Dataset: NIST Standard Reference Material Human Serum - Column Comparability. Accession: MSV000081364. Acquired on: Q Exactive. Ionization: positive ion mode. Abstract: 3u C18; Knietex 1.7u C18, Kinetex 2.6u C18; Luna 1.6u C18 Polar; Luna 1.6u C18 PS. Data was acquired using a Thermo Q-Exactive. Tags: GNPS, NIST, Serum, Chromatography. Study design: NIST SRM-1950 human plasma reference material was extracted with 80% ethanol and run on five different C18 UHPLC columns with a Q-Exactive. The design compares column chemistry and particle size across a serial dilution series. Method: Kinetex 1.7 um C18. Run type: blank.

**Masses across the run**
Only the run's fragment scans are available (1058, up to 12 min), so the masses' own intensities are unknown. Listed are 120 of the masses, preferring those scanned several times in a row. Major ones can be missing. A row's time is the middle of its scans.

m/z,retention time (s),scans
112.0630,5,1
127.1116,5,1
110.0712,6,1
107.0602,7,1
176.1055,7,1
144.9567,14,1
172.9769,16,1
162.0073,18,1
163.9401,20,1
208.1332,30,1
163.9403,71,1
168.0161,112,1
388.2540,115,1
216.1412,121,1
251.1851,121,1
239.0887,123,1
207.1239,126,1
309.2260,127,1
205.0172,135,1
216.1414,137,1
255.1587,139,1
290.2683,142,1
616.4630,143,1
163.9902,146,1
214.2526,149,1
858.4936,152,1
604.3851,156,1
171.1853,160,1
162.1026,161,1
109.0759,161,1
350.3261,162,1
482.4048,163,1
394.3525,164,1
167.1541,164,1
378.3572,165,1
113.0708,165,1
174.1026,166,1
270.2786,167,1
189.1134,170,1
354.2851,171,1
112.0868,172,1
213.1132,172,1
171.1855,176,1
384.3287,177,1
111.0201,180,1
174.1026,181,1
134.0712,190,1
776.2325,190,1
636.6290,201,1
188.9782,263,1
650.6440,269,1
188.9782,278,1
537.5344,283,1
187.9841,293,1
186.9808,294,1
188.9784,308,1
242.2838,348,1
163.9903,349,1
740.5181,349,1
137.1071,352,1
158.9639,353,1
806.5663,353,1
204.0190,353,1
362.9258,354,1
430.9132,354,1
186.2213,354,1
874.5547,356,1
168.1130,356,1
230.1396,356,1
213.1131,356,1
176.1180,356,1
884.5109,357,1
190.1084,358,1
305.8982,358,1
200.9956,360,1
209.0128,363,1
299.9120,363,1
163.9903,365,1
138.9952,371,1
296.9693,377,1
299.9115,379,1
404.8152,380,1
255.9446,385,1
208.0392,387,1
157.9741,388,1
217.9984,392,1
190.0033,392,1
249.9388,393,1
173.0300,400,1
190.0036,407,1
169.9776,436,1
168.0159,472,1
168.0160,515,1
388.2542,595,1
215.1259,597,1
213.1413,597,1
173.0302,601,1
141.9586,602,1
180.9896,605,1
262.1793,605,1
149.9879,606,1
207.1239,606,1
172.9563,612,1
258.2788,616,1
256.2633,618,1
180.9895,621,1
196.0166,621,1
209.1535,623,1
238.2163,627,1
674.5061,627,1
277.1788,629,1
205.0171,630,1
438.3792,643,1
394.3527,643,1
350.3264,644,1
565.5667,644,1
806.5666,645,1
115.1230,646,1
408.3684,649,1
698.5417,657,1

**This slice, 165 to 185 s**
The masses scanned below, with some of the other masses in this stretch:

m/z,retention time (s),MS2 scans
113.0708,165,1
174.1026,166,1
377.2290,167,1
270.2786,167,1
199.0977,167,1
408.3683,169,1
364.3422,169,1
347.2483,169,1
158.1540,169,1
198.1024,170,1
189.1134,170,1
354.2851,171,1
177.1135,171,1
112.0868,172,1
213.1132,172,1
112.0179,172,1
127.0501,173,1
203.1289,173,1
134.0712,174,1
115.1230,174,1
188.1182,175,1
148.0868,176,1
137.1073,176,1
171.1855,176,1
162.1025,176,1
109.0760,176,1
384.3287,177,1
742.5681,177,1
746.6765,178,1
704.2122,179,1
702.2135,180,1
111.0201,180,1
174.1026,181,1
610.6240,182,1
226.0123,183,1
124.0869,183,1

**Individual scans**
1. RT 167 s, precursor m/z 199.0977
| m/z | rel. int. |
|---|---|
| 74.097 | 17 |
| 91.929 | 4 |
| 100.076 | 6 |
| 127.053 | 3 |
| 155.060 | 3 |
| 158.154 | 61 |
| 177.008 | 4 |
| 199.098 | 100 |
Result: No confident match or formula.

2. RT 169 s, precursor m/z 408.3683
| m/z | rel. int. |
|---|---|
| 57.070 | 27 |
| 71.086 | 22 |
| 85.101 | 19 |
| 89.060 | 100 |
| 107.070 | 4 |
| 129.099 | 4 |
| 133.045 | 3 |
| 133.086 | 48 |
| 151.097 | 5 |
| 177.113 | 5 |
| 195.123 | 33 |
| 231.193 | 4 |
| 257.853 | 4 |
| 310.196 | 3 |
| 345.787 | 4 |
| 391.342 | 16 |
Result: Tentatively 2-[2-[2-(2-tetradecoxyethoxy)ethoxy]ethoxy]ethanol, CCCCCCCCCCCCCCOCCOCCOCCOCCO or a related isomer (C22H46O5, [M+NH4]+). (p = 0.52). Class: Organooxygen compounds.
Ranked candidates for C22H46O5 [M+NH4]+: 2-[2-[2-(2-tetradecoxyethoxy)ethoxy]ethoxy]ethanol, CCCCCCCCCCCCCCOCCOCCOCCOCCO 46%; something else 54%
Peaks: 391.342 C22H47O5+ (loss of NH3); 195.123 C8H19O5+; 151.097 C6H15O4+; 107.070 C4H11O3+; 85.101 C6H13+; 71.086 C5H11+; 57.070 C4H9+

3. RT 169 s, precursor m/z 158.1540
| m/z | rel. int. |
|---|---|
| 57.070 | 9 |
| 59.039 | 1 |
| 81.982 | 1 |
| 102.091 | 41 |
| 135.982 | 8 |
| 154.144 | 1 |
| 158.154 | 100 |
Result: Ion C9H20NO+, likely [M+H]+ of C9H19NO; structure open. (p = 0.95).
Ranked candidates for C9H19NO [M+H]+: N,N-dibutylformamide, CCCCN(C=O)CCCC 30%; N-tert-butyl-2,2-dimethylpropanamide, CC(C)(C)NC(=O)C(C)(C)C 7%; something else 63%
Peaks: 158.154 precursor; 102.091 C5H12NO+ (loss of C4H8); 57.070 C4H9+

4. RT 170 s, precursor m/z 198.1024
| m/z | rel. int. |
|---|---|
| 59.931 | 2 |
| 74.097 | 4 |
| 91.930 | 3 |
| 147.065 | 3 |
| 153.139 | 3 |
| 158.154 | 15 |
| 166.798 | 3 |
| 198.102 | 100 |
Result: No confident match or formula.

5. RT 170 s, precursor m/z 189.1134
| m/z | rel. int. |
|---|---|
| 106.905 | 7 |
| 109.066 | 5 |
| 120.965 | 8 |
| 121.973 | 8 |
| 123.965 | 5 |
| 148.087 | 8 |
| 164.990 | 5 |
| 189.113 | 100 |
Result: Reads as inorganic or metal-containing ion. A better scan would help confirm this. (p = 0.78)

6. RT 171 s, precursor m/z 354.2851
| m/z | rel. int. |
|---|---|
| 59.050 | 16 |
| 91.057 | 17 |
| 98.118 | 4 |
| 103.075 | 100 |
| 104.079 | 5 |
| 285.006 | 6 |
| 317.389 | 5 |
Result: Ion C17H40NO6+, likely [M+NH4]+ of C17H36O6; structure open. (p = 0.73). Class: Organooxygen compounds.
Ranked candidates for C17H36O6 [M+NH4]+: CCCCOCCOCCOCOCCOCCOCCCC 21%; CCCCCCOCCOCCOCCOCCOCCOC 7%; something else 72%
Peaks: 103.075 C5H11O2+; 59.050 C3H7O+

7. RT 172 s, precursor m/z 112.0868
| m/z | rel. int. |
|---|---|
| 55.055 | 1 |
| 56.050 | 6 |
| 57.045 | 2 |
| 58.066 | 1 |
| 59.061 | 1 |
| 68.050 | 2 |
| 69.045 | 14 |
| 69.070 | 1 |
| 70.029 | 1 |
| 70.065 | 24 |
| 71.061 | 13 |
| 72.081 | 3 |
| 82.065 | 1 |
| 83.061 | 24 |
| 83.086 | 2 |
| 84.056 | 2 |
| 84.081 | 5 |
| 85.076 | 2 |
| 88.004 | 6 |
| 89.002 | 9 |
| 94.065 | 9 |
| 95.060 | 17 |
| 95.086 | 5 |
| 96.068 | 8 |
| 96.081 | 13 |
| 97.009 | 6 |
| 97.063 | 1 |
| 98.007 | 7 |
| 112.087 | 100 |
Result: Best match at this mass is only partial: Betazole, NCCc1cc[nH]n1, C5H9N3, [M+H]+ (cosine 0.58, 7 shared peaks). Formula candidates: C5H10N3+, score 0.67. Top candidate: [M+H]+ of C5H9N3. Assuming C5H10N3+: peaks explained: 95.060 C5H7N2+, 85.076 C4H9N2+, 84.056 C3H6N3+, 83.061 C4H7N2+, 72.081 C4H10N+, 71.061 C3H7N2+, 70.065 C4H8N+, 69.045 C3H5N2+, 68.050 C4H6N+, 59.061 C2H7N2+, 58.066 C3H8N+, 57.045 C2H5N2+, 56.050 C3H6N+, 55.055 C4H7+. Mass differences fit NH3 to 95.060.

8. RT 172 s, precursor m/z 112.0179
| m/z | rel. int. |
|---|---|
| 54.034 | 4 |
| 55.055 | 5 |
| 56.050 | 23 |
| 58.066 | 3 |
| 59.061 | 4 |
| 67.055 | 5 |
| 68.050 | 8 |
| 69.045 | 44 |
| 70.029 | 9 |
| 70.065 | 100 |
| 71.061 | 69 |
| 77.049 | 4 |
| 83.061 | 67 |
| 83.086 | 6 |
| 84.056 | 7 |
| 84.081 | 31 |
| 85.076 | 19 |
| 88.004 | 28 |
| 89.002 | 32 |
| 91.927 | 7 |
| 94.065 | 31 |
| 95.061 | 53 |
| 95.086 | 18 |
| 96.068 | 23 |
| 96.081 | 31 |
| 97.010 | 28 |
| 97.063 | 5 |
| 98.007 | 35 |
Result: Unassigned.

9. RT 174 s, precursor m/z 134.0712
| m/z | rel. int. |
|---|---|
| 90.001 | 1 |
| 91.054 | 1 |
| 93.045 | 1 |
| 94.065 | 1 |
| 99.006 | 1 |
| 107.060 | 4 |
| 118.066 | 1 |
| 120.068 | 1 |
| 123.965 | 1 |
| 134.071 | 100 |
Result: Ion C7H8N3+, likely [M+H]+ of C7H7N3; structure open. (p = 0.92).
Ranked candidates for C7H7N3 [M+H]+: 6-Aminoindazole, Nc1ccc2cn[nH]c2c1 11%; something else 89%
Peaks: 134.071 precursor; 107.060 C6H7N2+ (loss of HCN); 94.065 C6H8N+ (loss of CN2); 93.045 C5H5N2+ (loss of C2H3N)

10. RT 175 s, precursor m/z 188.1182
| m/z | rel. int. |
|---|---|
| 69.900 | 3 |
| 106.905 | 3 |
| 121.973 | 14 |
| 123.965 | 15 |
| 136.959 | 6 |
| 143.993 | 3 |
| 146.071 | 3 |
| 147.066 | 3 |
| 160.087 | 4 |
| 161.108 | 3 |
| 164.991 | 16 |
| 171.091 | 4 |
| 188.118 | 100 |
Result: Mass differences fit NH3 to 171.091, HCN to 161.108, C2H4 to 160.087, C3H6 to 146.071.

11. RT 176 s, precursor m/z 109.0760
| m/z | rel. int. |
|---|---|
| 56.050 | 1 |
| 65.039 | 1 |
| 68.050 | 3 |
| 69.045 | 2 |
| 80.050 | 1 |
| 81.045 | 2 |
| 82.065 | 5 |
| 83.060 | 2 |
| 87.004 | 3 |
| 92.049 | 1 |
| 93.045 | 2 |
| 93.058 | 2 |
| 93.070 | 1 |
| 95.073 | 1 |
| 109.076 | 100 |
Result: Composition C6H9N2+; not identified further. Possibly formed in the source. (p = 1.00).
Peaks: 109.076 precursor; 93.058 C6H7N+•; 93.045 C5H5N2+ (loss of CH4); 92.049 C6H6N+ (loss of NH3); 83.060 C4H7N2+ (loss of C2H2); 82.065 C5H8N+ (loss of HCN); 81.045 C4H5N2+ (loss of C2H4); 80.050 C5H6N+ (loss of CH3N); 69.045 C3H5N2+ (loss of C3H4); 68.050 C4H6N+ (loss of C2H3N); 65.039 C5H5+ (loss of CH4N2); 56.050 C3H6N+ (loss of C3H3N)

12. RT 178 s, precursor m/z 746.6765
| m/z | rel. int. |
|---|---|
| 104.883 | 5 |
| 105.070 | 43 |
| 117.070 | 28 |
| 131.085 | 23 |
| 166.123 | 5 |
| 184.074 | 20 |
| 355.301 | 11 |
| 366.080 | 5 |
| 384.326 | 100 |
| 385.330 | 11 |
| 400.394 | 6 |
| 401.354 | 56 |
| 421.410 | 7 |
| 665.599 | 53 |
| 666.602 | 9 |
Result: Formula candidates: C44H93NO5P+, score 0.20.

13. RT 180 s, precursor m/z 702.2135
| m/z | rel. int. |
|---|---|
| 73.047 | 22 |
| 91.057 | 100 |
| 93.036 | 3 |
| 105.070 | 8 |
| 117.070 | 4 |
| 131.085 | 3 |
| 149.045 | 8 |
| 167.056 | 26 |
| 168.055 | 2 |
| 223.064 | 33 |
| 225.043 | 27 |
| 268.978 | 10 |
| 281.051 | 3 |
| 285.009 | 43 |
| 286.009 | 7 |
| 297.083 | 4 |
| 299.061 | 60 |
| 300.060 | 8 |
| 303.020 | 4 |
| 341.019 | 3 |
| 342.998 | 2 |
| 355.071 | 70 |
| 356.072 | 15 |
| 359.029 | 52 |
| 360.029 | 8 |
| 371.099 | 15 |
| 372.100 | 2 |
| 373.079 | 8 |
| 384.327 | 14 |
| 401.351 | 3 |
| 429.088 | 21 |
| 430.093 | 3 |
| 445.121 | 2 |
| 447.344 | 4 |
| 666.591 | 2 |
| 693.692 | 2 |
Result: Reads as siloxane background ion. (p = 0.95)

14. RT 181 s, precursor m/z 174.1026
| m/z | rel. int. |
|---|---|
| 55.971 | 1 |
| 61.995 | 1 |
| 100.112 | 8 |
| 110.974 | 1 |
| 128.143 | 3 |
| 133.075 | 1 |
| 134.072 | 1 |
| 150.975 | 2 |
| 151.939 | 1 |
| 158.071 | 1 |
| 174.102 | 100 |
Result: No confident match or formula.

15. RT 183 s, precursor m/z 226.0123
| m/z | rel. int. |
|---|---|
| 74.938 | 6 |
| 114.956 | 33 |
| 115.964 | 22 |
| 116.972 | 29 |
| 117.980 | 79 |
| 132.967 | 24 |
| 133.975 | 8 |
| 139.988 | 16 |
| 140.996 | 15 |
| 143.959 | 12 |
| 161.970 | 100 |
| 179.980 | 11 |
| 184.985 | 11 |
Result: Reads as inorganic or metal-containing ion. (p = 0.80)

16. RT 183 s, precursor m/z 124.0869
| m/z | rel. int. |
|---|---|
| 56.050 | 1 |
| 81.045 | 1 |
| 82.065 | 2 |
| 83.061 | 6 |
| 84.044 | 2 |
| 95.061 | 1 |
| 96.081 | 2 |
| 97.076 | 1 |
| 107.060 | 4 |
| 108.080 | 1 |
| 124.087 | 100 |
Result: Composition C6H10N3+; not identified further. (p = 1.00). Class: Diazines.
Peaks: 124.087 precursor; 107.060 C6H7N2+ (loss of NH3); 97.076 C5H9N2+ (loss of HCN); 95.061 C5H7N2+ (loss of CH3N); 83.061 C4H7N2+ (loss of C2H3N); 82.065 C5H8N+ (loss of CH2N2); 81.045 C4H5N2+ (loss of C2H5N); 56.050 C3H6N+ (loss of C3H4N2)

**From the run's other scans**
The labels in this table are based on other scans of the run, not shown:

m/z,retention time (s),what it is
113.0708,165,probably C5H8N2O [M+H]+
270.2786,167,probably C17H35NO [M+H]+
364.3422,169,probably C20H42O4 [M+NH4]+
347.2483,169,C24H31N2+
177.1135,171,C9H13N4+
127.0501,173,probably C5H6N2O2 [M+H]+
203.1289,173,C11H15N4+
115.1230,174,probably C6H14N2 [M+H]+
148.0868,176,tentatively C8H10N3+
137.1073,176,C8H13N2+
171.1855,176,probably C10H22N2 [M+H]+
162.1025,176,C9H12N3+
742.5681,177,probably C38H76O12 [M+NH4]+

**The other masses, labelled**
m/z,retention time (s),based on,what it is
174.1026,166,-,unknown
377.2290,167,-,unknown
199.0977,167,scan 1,unknown
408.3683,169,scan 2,"tentatively 2-[2-[2-(2-tetradecoxyethoxy)ethoxy]ethoxy]ethanol or an isomer, C22H46O5 [M+NH4]+, usually a lab contaminant"
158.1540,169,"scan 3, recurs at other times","probably C9H19NO [M+H]+ (perhaps background, or a peak's tail)"
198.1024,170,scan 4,unknown
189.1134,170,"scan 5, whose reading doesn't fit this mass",unknown
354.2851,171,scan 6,probably C17H36O6 [M+NH4]+
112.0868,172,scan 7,unknown
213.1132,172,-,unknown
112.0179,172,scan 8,unknown
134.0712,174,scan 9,probably C7H7N3 [M+H]+
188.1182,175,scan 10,unknown
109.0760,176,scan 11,C6H9N2+
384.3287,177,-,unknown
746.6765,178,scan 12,unknown
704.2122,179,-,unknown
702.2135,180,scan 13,probably a siloxane background ion
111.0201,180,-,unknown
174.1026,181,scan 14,unknown
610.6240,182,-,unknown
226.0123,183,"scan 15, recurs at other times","probably an inorganic or metal-containing ion (perhaps background, or a peak's tail)"
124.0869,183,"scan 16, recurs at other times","C6H10N3+ (perhaps background, or a peak's tail)"